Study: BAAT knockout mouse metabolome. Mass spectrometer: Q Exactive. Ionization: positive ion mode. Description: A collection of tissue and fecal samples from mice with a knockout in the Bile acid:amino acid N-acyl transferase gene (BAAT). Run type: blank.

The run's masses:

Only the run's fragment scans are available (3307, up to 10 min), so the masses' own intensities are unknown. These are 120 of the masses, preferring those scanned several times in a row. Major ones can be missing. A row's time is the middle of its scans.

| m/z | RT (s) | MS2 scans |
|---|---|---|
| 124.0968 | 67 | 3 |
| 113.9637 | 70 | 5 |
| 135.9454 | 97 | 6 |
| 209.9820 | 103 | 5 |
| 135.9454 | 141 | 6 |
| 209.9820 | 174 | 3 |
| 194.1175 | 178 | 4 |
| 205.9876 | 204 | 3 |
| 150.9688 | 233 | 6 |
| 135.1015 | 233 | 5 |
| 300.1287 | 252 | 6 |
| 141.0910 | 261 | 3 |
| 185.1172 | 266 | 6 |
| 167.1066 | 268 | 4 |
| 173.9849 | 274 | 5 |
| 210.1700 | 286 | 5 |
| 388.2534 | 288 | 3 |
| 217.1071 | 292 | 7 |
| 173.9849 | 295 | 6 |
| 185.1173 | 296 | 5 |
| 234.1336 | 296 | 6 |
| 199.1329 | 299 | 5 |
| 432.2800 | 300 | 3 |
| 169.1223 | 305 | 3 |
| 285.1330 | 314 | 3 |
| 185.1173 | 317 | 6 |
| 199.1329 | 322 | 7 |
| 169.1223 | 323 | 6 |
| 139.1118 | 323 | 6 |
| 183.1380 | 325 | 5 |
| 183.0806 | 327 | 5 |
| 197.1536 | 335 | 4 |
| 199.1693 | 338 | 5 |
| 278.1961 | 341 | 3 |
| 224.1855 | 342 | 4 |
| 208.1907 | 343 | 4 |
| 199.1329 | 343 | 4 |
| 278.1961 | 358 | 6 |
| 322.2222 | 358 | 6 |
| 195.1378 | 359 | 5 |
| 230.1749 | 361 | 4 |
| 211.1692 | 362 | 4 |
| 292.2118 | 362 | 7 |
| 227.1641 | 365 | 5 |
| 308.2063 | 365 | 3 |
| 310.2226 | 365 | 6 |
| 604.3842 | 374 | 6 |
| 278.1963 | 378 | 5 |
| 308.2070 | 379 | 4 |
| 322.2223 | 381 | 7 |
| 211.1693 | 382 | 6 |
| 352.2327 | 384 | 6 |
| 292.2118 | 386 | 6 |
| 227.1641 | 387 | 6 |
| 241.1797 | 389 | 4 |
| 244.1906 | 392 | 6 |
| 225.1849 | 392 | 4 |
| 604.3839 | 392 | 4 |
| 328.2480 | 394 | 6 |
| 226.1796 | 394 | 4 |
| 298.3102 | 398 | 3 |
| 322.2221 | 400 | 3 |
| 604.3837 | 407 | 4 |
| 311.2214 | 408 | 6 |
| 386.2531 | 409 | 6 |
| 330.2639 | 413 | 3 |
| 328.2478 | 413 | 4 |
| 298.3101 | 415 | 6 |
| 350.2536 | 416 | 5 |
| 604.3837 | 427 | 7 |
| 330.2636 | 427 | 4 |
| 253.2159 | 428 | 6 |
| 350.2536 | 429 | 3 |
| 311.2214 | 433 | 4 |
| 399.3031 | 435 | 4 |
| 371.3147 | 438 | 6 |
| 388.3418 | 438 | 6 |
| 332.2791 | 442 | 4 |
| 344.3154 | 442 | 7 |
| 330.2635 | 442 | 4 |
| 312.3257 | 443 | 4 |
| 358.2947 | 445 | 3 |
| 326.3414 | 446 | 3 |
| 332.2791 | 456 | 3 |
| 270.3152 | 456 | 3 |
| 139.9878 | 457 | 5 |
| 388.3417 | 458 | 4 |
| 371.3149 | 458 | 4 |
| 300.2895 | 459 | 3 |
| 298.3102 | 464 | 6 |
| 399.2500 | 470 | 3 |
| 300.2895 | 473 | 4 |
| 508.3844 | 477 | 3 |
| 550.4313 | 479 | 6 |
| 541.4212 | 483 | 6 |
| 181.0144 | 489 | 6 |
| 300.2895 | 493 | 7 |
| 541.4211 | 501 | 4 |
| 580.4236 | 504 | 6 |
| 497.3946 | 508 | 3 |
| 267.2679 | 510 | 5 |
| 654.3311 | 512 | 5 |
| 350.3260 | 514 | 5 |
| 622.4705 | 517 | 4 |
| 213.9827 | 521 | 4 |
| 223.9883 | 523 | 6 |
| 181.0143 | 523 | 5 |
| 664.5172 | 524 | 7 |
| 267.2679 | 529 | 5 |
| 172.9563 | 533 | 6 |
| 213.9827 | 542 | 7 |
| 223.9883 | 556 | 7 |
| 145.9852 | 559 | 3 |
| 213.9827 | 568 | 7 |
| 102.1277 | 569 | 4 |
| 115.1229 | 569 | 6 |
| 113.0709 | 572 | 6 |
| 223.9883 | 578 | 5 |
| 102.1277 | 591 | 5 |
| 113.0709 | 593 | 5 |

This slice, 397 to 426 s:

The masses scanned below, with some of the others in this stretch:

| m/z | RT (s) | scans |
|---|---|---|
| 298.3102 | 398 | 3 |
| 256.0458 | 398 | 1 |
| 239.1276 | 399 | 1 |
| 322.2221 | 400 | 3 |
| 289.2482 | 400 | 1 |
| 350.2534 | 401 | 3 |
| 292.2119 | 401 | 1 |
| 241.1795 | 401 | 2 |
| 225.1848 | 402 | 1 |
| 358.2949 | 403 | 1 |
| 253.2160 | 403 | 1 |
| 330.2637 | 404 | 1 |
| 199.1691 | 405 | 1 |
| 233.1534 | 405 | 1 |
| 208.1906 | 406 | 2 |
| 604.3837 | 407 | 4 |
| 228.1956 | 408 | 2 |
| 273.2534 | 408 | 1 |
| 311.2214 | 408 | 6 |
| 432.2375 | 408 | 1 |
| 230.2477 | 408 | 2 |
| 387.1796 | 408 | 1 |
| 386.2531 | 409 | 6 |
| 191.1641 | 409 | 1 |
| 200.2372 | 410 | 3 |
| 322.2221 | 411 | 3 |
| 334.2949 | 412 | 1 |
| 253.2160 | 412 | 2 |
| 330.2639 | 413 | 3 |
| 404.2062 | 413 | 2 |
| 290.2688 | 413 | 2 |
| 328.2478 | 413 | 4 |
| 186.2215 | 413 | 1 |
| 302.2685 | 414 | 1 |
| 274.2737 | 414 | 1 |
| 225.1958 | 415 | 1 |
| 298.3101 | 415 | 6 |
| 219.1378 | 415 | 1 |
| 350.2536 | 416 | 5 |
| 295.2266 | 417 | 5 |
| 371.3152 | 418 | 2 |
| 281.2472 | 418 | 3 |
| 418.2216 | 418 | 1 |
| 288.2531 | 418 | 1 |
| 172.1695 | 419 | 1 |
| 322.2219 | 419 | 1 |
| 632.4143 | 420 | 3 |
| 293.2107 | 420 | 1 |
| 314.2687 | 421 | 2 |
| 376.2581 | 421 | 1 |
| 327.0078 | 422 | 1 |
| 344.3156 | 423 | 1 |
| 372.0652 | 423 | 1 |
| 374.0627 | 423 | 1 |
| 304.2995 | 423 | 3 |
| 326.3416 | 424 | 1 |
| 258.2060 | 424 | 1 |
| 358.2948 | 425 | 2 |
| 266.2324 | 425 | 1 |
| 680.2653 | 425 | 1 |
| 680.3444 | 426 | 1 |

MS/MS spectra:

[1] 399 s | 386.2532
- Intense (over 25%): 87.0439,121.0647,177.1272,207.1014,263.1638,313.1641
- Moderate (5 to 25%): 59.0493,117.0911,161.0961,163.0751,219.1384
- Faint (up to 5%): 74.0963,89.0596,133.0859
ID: Likely Cc1cc(CCC(=O)OCCOCCOCCO)cc(C(C)(C)C)c1O (C20H32O6, [M+NH4]+).
Chance of each structure for C20H32O6 [M+NH4]+: Cc1cc(CCC(=O)OCCOCCOCCO)cc(C(C)(C)C)c1O, p=0.79 | none of these, p=0.21
Fragment ions: 59.0493 = C3H7O+ | 87.0439 = C4H7O2+ | 89.0596 = C4H9O2+ (piece *CCOCCO) | 117.0911 = C6H13O2+ | 121.0647 = C8H9O+ | 133.0859 = C6H13O3+ (piece *CCOCCOCCO) | 161.0961 = C11H13O+ | 163.0751 = C10H11O2+ | 177.1272 = C12H17O+ (piece *Cc1cc(C)c(O)c(C(C)(C)C)c1) | 207.1014 = C12H15O3+ | 313.1641 = C16H25O6+ (piece *c1cc(CCC(=O)OCCOCCOCCO)cc(C)c1O)

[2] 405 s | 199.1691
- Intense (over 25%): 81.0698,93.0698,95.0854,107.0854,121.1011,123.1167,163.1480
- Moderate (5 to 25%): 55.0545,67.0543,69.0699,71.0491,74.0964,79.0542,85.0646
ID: Ion formula C12H23O2+; adduct and structure open.
Fragment ions: 55.0545 = C4H7+ | 67.0543 = C5H7+ | 69.0699 = C5H9+ | 71.0491 = C4H7O+ | 79.0542 = C6H7+ | 81.0698 = C6H9+ | 85.0646 = C5H9O+ | 93.0698 = C7H9+ | 95.0854 = C7H11+ | 107.0854 = C8H11+ | 121.1011 = C9H13+ | 123.1167 = C9H15+ (loss of C3H8O2) | 163.1480 = C12H19+ (loss of 2 H2O)

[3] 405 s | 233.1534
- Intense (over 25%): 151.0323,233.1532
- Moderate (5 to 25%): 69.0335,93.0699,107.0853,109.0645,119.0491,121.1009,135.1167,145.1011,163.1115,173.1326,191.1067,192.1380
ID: Ion formula C15H21O2+; adduct and structure open.
Fragment ions: 69.0335 = C4H5O+ | 93.0699 = C7H9+ | 107.0853 = C8H11+ | 109.0645 = C7H9O+ | 119.0491 = C8H7O+ | 121.1009 = C9H13+ | 135.1167 = C10H15+ (loss of C5H6O2) | 145.1011 = C11H13+ (loss of C4H8O2) | 163.1115 = C11H15O+ (loss of C4H6O) | 173.1326 = C13H17+ (loss of C2H4O2) | 191.1067 = C12H15O2+ (loss of C3H6) | 233.1532 = precursor

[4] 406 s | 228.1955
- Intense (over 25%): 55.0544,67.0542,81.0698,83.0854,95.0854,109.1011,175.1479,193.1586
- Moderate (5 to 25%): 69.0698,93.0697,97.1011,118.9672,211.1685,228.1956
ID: Ion formula C13H26NO2+; adduct and structure open.
Fragment ions: 55.0544 = C4H7+ | 67.0542 = C5H7+ | 69.0698 = C5H9+ | 81.0698 = C6H9+ | 83.0854 = C6H11+ | 93.0697 = C7H9+ | 95.0854 = C7H11+ | 97.1011 = C7H13+ | 109.1011 = C8H13+ | 175.1479 = C13H19+ (loss of 2 H2O + NH3) | 193.1586 = C13H21O+ (loss of H2O + NH3) | 211.1685 = C13H23O2+ (loss of NH3) | 228.1956 = precursor

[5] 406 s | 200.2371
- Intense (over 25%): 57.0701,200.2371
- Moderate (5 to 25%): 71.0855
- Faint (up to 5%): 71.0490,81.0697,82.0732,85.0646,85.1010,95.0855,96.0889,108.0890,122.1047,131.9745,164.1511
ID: Ion formula C13H30N+; adduct and structure open.
Fragment ions: 57.0701 = C4H9+ | 71.0855 = C5H11+ | 85.1010 = C6H13+ | 200.2371 = precursor

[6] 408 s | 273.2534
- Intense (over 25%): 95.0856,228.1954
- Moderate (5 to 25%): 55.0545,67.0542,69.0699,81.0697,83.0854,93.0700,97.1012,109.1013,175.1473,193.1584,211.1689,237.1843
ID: Neutral losses: C2H7N to 228.1954. Low-mass fragments fit 97.1012 C7H13+, 95.0856 C7H11+, 83.0854 C6H11+, 81.0697 C6H9+, 69.0699 C5H9+, 67.0542 C5H7+, 55.0545 C4H7+. Tentative formulas, best first: C15H33N2O2+, score 0.22. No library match.

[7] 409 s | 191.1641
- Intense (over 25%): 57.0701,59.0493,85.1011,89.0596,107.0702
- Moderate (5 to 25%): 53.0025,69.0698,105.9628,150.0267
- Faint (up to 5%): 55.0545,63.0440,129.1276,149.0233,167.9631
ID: Likely formula C10H22O3 ([M+H]+, ion C10H23O3+).
Chance of each structure for C10H22O3 [M+H]+: 2-[2-(Hexyloxy)ethoxy]ethanol, CCCCCCOCCOCCO, p=0.50 | 2-[2-(4-methylpentoxy)ethoxy]ethanol, CC(C)CCCOCCOCCO, p=0.03 | none of these, p=0.47
Fragment ions: 57.0701 = C4H9+ | 59.0493 = C3H7O+ | 69.0698 = C5H9+ | 85.1011 = C6H13+ | 89.0596 = C4H9O2+ | 107.0702 = C4H11O3+ (loss of C6H12)

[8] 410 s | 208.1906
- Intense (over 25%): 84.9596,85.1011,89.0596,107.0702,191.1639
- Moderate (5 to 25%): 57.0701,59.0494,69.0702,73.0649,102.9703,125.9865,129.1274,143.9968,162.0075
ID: Comes out with scan 7, and the two masses fit one molecule, C10H22O3, as [M+H]+ there and [M+NH4]+ here. That would make the ion C10H26NO3+.
Fragment ions: 57.0701 = C4H9+ | 59.0494 = C3H7O+ | 69.0702 = C5H9+ | 73.0649 = C4H9O+ | 85.1011 = C6H13+ | 89.0596 = C4H9O2+ | 107.0702 = C4H11O3+ | 129.1274 = C8H17O+ | 191.1639 = C10H23O3+ (loss of NH3)

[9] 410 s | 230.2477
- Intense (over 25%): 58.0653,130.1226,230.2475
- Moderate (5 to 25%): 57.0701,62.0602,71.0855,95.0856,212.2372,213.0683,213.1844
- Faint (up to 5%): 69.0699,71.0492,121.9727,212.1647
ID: Ion formula C14H32NO+; adduct and structure open.
Fragment ions: 57.0701 = C4H9+ | 58.0653 = C3H8N+ | 62.0602 = C2H8NO+ | 69.0699 = C5H9+ | 71.0492 = C4H7O+ | 71.0855 = C5H11+ | 95.0856 = C7H11+ | 130.1226 = C7H16NO+ | 212.2372 = C14H30N+ (loss of H2O) | 230.2475 = precursor

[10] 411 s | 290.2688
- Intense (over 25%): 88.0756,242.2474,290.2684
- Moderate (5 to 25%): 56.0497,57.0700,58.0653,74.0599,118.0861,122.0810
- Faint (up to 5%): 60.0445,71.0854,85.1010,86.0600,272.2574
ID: Ion formula C16H36NO3+; adduct and structure open.
Fragment ions: 56.0497 = C3H6N+ | 57.0700 = C4H9+ | 58.0653 = C3H8N+ | 60.0445 = C2H6NO+ | 71.0854 = C5H11+ | 74.0599 = C3H8NO+ | 86.0600 = C4H8NO+ | 88.0756 = C4H10NO+ | 118.0861 = C5H12NO2+ | 122.0810 = C4H12NO3+ | 242.2474 = C15H32NO+ (loss of CH4O2) | 272.2574 = C16H34NO2+ (loss of H2O) | 290.2684 = precursor

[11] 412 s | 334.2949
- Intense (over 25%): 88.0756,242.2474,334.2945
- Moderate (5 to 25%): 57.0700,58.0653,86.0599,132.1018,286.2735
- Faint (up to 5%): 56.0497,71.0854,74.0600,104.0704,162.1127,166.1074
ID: Ion formula C18H40NO4+; adduct and structure open.
Fragment ions: 56.0497 = C3H6N+ | 57.0700 = C4H9+ | 58.0653 = C3H8N+ | 71.0854 = C5H11+ | 74.0600 = C3H8NO+ | 86.0599 = C4H8NO+ | 88.0756 = C4H10NO+ | 104.0704 = C4H10NO2+ | 132.1018 = C6H14NO2+ | 162.1127 = C7H16NO3+ | 166.1074 = C6H16NO4+ | 242.2474 = C15H32NO+ (loss of C3H8O3) | 286.2735 = C17H36NO2+ (loss of CH4O2) | 334.2945 = precursor

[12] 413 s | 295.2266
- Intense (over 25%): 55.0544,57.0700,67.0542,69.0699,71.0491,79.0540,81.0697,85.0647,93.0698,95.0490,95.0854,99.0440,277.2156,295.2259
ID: Ion formula C18H31O3+; adduct and structure open.
Fragment ions: 55.0544 = C4H7+ | 57.0700 = C4H9+ | 67.0542 = C5H7+ | 69.0699 = C5H9+ | 71.0491 = C4H7O+ | 79.0540 = C6H7+ | 81.0697 = C6H9+ | 85.0647 = C5H9O+ | 93.0698 = C7H9+ | 95.0490 = C6H7O+ | 95.0854 = C7H11+ | 99.0440 = C5H7O2+ | 277.2156 = C18H29O2+ (loss of H2O) | 295.2259 = precursor

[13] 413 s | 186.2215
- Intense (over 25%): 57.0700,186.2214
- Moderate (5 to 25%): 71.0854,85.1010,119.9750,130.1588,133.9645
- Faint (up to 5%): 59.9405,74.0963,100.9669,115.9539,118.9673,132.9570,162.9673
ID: Ion formula C12H28N+; adduct and structure open.
Fragment ions: 57.0700 = C4H9+ | 71.0854 = C5H11+ | 74.0963 = C4H12N+ | 85.1010 = C6H13+ | 130.1588 = C8H20N+ (loss of C4H8) | 186.2214 = precursor

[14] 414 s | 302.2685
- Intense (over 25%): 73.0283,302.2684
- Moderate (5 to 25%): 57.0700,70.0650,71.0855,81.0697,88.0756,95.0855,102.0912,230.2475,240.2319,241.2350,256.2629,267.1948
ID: Tentative composition C17H36NO3+.
Fragment ions: 57.0700 = C4H9+ | 70.0650 = C4H8N+ | 71.0855 = C5H11+ | 73.0283 = C3H5O2+ | 81.0697 = C6H9+ | 88.0756 = C4H10NO+ | 95.0855 = C7H11+ | 102.0912 = C5H12NO+ | 230.2475 = C14H32NO+ (loss of C3H4O2) | 240.2319 = C15H30NO+ (loss of C2H6O2) | 256.2629 = C16H34NO+ (loss of CH2O2) | 302.2684 = precursor

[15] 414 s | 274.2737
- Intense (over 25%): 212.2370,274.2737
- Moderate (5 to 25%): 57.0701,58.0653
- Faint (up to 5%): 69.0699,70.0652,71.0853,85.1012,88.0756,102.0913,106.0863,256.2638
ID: Likely formula C16H35NO2 ([M+H]+, ion C16H36NO2+).
Chance of each structure for C16H35NO2 [M+H]+: 2-[2-(dodecylamino)ethoxy]ethanol, CCCCCCCCCCCCNCCOCCO, p=0.08 | Lauryldiethanolamine, CCCCCCCCCCCCN(CCO)CCO, p=0.05 | none of these, p=0.87
Fragment ions: 57.0701 = C4H9+ | 58.0653 = C3H8N+ | 70.0652 = C4H8N+ | 71.0853 = C5H11+ | 88.0756 = C4H10NO+ | 106.0863 = C4H12NO2+ | 212.2370 = C14H30N+ (loss of C2H6O2) | 256.2638 = C16H34NO+ (loss of H2O) | 274.2737 = precursor

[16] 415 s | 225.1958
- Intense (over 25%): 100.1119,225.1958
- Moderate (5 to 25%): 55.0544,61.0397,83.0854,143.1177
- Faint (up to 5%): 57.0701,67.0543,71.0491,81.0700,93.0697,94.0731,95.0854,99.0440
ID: Tentative: Dicyclohexylurea (C13H24N2O, [M+H]+), O=C(NC1CCCCC1)NC1CCCCC1, or a close isomer.
Fragment ions: 55.0544 = C4H7+ | 83.0854 = C6H11+ | 100.1119 = C6H14N+ | 143.1177 = C7H15N2O+ (loss of C6H10) | 225.1958 = precursor

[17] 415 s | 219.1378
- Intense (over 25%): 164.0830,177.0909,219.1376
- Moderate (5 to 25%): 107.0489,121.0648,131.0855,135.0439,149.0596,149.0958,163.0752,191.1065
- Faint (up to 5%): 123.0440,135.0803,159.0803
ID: Ion formula C14H19O2+; adduct and structure open.
Chance of each structure for C14H18O2 [M+H]+: 2,2,7,7-tetramethyl-3,6-dihydrofuro[3,2-g][1]benzofuran, CC1(C)Cc2ccc3c(c2O1)OC(C)(C)C3, p=0.12 | 3,8-dimethyl-2,3,4,7,8,9-hexahydropyrano[2,3-g]chromene, CC1COc2cc3c(cc2C1)OCC(C)C3, p=0.05 | 2,2-dimethyl-7-(2-methylprop-2-enoxy)-3H-1-benzofuran, C=C(C)COc1cccc2c1OC(C)(C)C2, p=0.04 | none of these, p=0.79
Fragment ions: 107.0489 = C7H7O+ | 121.0648 = C8H9O+ (loss of C6H10O) | 131.0855 = C10H11+ (loss of C4H8O2) | 135.0439 = C8H7O2+ (loss of C6H12) | 135.0803 = C9H11O+ (loss of C5H8O) | 149.0596 = C9H9O2+ (loss of C5H10) | 149.0958 = C10H13O+ (loss of C4H6O) | 159.0803 = C11H11O+ (loss of C3H8O) | 163.0752 = C10H11O2+ (loss of C4H8) | 164.0830 = C10H12O2+• | 177.0909 = C11H13O2+ (loss of C3H6) | 191.1065 = C12H15O2+ (loss of C2H4) | 219.1376 = precursor

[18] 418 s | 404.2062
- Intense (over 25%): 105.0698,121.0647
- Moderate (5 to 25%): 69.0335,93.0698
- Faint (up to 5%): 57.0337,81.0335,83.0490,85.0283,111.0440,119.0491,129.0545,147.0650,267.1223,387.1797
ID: Likely formula C22H26O6 ([M+NH4]+, ion C22H30NO6+).
Chance of each structure for C22H26O6 [M+NH4]+: Cc1ccc(C2OC3COC(c4ccc(C)cc4)OC3C(C(O)CO)O2)cc1, p=0.47 | Cc1ccc(C2OCC(C(O)C(O)C3COC(c4ccc(C)cc4)O3)O2)cc1, p=0.09 | Cc1ccccc1C1OC2COC(c3ccccc3C)OC2C(C(O)CO)O1, p=0.04 | Cc1ccc(C2OCC(C3OC(c4ccc(C)cc4)OC3C(O)CO)O2)cc1, p=0.03 | none of these, p=0.37
Fragment ions: 69.0335 = C4H5O+ | 83.0490 = C5H7O+ | 85.0283 = C4H5O2+ | 93.0698 = C7H9+ | 105.0698 = C8H9+ | 121.0647 = C8H9O+ | 129.0545 = C6H9O3+ | 147.0650 = C6H11O4+ | 267.1223 = C14H19O5+

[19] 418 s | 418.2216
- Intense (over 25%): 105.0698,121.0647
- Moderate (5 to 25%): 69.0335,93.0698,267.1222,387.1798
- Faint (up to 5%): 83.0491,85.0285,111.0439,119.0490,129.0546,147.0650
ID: Ion C22H29N5NaO2+; neutral C22H29N5O2, RDBE 11; structure open.
Fragment ions: 69.0335 = C4H5O+ | 93.0698 = C7H9+ | 105.0698 = C8H9+ | 121.0647 = C8H9O+ | 267.1222 = C13H16N4NaO+ | 387.1798 = C21H24N4NaO2+ (loss of CH5N)

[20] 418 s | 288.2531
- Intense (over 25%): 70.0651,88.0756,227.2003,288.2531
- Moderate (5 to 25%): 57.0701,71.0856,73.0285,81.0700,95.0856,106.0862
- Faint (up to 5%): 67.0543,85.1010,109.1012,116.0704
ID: Likely formula C16H33NO3 ([M+H]+, ion C16H34NO3+).
Fragment ions: 57.0701 = C4H9+ | 67.0543 = C5H7+ | 70.0651 = C4H8N+ | 71.0856 = C5H11+ | 73.0285 = C3H5O2+ | 81.0700 = C6H9+ | 88.0756 = C4H10NO+ | 95.0856 = C7H11+ | 106.0862 = C4H12NO2+ | 116.0704 = C5H10NO2+ | 227.2003 = C14H27O2+ (loss of C2H7NO) | 288.2531 = precursor

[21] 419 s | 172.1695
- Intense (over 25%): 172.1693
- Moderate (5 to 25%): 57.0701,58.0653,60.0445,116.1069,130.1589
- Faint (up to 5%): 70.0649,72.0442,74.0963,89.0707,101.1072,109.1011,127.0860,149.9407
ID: [M+H]+ of C10H21NO; best candidate, uncertain: N,N-Dibutylacetamide, CCCCN(CCCC)C(C)=O.
Chance of each structure for C10H21NO [M+H]+: N,N-Dibutylacetamide, CCCCN(CCCC)C(C)=O, p=0.61 | none of these, p=0.39
Fragment ions: 57.0701 = C4H9+ | 58.0653 = C3H8N+ | 60.0445 = C2H6NO+ | 70.0649 = C4H8N+ | 72.0442 = C3H6NO+ | 74.0963 = C4H12N+ (loss of C6H10O) | 116.1069 = C6H14NO+ (loss of C4H8) | 130.1589 = C8H20N+ (loss of C2H2O) | 172.1693 = precursor

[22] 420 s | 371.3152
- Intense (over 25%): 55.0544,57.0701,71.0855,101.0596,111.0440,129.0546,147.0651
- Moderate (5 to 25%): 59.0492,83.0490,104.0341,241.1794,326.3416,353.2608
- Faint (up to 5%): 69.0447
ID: Tentative: Di(2-ethylhexyl) adipate (C22H42O4, [M+H]+), CCCCC(CC)COC(=O)CCCCC(=O)OCC(CC)CCCC, or a close isomer.
Fragment ions: 55.0544 = C4H7+ | 57.0701 = C4H9+ | 59.0492 = C3H7O+ | 71.0855 = C5H11+ | 83.0490 = C5H7O+ | 101.0596 = C5H9O2+ | 111.0440 = C6H7O2+ | 129.0546 = C6H9O3+ | 147.0651 = C6H11O4+ | 241.1794 = C14H25O3+

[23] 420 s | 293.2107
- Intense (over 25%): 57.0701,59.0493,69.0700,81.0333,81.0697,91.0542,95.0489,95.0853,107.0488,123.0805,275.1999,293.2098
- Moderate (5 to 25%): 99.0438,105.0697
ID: Ion formula C18H29O3+; adduct and structure open.
Fragment ions: 57.0701 = C4H9+ | 59.0493 = C3H7O+ | 69.0700 = C5H9+ | 81.0333 = C5H5O+ | 81.0697 = C6H9+ | 91.0542 = C7H7+ | 95.0489 = C6H7O+ | 95.0853 = C7H11+ | 99.0438 = C5H7O2+ | 105.0697 = C8H9+ | 107.0488 = C7H7O+ | 123.0805 = C8H11O+ | 275.1999 = C18H27O2+ (loss of H2O) | 293.2098 = precursor

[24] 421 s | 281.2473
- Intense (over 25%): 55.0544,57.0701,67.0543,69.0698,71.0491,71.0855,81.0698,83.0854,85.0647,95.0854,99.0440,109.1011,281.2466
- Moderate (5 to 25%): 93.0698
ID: Ion formula C18H33O2+; adduct and structure open.
Fragment ions: 55.0544 = C4H7+ | 57.0701 = C4H9+ | 67.0543 = C5H7+ | 69.0698 = C5H9+ | 71.0491 = C4H7O+ | 71.0855 = C5H11+ | 81.0698 = C6H9+ | 83.0854 = C6H11+ | 85.0647 = C5H9O+ | 93.0698 = C7H9+ | 95.0854 = C7H11+ | 99.0440 = C5H7O2+ | 109.1011 = C8H13+ | 281.2466 = precursor

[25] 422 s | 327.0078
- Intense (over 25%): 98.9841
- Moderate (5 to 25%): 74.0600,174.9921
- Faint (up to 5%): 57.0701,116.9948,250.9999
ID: Tentative composition C9H19Cl3O4P+.

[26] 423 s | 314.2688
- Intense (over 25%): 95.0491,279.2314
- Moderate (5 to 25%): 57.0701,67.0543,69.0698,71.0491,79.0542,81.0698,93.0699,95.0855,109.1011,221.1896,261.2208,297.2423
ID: Ion formula C18H36NO3+; adduct and structure open.
Fragment ions: 57.0701 = C4H9+ | 67.0543 = C5H7+ | 69.0698 = C5H9+ | 71.0491 = C4H7O+ | 79.0542 = C6H7+ | 81.0698 = C6H9+ | 93.0699 = C7H9+ | 95.0491 = C6H7O+ | 95.0855 = C7H11+ | 109.1011 = C8H13+ | 221.1896 = C15H25O+ | 261.2208 = C18H29O+ (loss of 2 H2O + NH3) | 279.2314 = C18H31O2+ (loss of H2O + NH3) | 297.2423 = C18H33O3+ (loss of NH3)

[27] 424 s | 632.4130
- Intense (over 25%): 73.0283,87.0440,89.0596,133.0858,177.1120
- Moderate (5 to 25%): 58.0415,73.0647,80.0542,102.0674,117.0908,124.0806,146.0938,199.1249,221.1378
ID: Low-mass fragments fit 133.0858 C6H13O3+, 117.0908 C6H13O2+, 89.0596 C4H9O2+, 87.0440 C4H7O2+, 73.0647 C4H9O+, 73.0283 C3H5O2+. No formula scored well. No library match.

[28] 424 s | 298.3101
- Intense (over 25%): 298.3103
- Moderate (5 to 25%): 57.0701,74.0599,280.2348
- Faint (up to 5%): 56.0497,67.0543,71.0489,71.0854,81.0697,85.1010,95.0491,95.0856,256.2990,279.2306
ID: Likely formula C19H39NO ([M+H]+, ion C19H40NO+).
Chance of each structure for C19H39NO [M+H]+: N-hexadecyl-N-methylacetamide, CCCCCCCCCCCCCCCCN(C)C(C)=O, p=0.10 | none of these, p=0.90
Fragment ions: 56.0497 = C3H6N+ | 57.0701 = C4H9+ | 67.0543 = C5H7+ | 71.0489 = C4H7O+ | 71.0854 = C5H11+ | 74.0599 = C3H8NO+ | 81.0697 = C6H9+ | 85.1010 = C6H13+ | 95.0856 = C7H11+ | 256.2990 = C17H38N+ (loss of C2H2O) | 298.3103 = precursor

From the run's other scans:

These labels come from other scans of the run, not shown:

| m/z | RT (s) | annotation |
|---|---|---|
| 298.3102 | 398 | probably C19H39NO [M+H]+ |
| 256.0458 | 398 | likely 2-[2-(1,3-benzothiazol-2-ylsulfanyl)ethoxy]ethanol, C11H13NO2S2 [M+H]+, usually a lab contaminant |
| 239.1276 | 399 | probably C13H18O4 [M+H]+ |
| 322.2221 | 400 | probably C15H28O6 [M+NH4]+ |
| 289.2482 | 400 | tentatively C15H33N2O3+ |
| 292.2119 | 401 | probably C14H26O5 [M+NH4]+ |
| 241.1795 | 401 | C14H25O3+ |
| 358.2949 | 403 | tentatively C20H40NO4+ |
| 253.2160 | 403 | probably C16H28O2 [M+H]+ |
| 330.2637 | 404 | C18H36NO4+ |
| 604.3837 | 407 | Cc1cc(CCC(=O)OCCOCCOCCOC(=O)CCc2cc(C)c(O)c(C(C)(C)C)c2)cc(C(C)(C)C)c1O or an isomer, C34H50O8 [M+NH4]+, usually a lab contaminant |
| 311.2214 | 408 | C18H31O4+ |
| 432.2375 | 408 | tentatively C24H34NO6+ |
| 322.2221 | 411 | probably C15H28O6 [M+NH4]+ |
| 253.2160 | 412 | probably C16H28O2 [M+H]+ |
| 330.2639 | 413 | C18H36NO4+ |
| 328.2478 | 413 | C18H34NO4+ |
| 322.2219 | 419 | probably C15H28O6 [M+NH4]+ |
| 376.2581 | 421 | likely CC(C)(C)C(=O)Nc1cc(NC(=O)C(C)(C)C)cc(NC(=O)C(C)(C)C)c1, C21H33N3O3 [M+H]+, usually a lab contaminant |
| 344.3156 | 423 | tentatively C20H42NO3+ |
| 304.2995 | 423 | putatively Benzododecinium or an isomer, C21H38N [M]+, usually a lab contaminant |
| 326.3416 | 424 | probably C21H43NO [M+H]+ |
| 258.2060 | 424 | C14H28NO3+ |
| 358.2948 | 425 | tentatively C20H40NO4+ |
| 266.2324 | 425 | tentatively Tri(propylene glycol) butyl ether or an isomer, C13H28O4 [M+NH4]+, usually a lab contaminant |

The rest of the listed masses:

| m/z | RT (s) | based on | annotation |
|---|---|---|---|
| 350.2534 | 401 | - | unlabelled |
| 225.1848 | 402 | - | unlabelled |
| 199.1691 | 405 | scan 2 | C12H23O2+ |
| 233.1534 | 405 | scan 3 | C15H21O2+ |
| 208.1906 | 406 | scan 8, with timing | probably [M+NH4]+ of the molecule that gives 191.1641 (C10H22O3) |
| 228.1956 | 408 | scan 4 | C13H26NO2+ |
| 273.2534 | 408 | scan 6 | unlabelled |
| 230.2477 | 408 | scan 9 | C14H32NO+ |
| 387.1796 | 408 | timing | probably [M+H]+ of the molecule that gives 404.2062 (C22H26O6) |
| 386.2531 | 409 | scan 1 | likely Cc1cc(CCC(=O)OCCOCCOCCO)cc(C(C)(C)C)c1O, C20H32O6 [M+NH4]+, usually a lab contaminant |
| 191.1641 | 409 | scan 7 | probably C10H22O3 [M+H]+ |
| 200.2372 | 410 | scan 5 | C13H30N+ |
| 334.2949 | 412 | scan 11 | C18H40NO4+ |
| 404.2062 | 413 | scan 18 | probably C22H26O6 [M+NH4]+ |
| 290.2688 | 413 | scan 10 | C16H36NO3+ |
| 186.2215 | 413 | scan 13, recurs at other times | C12H28N+ (perhaps background, or a peak's tail) |
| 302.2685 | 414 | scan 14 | tentatively C17H36NO3+ |
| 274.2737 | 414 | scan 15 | probably C16H35NO2 [M+H]+ |
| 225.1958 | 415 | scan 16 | tentatively Dicyclohexylurea or an isomer, C13H24N2O [M+H]+, usually a lab contaminant |
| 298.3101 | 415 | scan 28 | probably C19H39NO [M+H]+ |
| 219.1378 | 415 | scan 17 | C14H19O2+ |
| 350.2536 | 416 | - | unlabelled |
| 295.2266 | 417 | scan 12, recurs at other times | C18H31O3+ (perhaps background, or a peak's tail) |
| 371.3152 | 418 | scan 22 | tentatively Di(2-ethylhexyl) adipate or an isomer, C22H42O4 [M+H]+, usually a lab contaminant |
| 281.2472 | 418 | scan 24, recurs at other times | C18H33O2+ (perhaps background, or a peak's tail) |
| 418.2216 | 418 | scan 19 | C22H29N5NaO2+ |
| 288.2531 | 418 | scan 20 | probably C16H33NO3 [M+H]+ |
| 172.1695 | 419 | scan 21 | tentatively N,N-Dibutylacetamide, C10H21NO [M+H]+, usually a lab contaminant |
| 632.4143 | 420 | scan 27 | unlabelled |
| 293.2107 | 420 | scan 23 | C18H29O3+ |
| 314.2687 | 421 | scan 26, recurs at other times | C18H36NO3+ (perhaps background, or a peak's tail) |
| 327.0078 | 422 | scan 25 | tentatively C9H19Cl3O4P+ |
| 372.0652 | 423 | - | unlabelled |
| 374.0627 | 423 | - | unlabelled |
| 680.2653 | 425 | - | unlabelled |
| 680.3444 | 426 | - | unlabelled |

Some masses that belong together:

- At 409 s, 2 masses probably come from one molecule, C10H22O3: 191.1641 [M+H]+ and 208.1906 [M+NH4]+.
- At 413 s, 2 masses probably come from one molecule, C22H26O6: 404.2062 [M+NH4]+ and 387.1796 [M+H]+.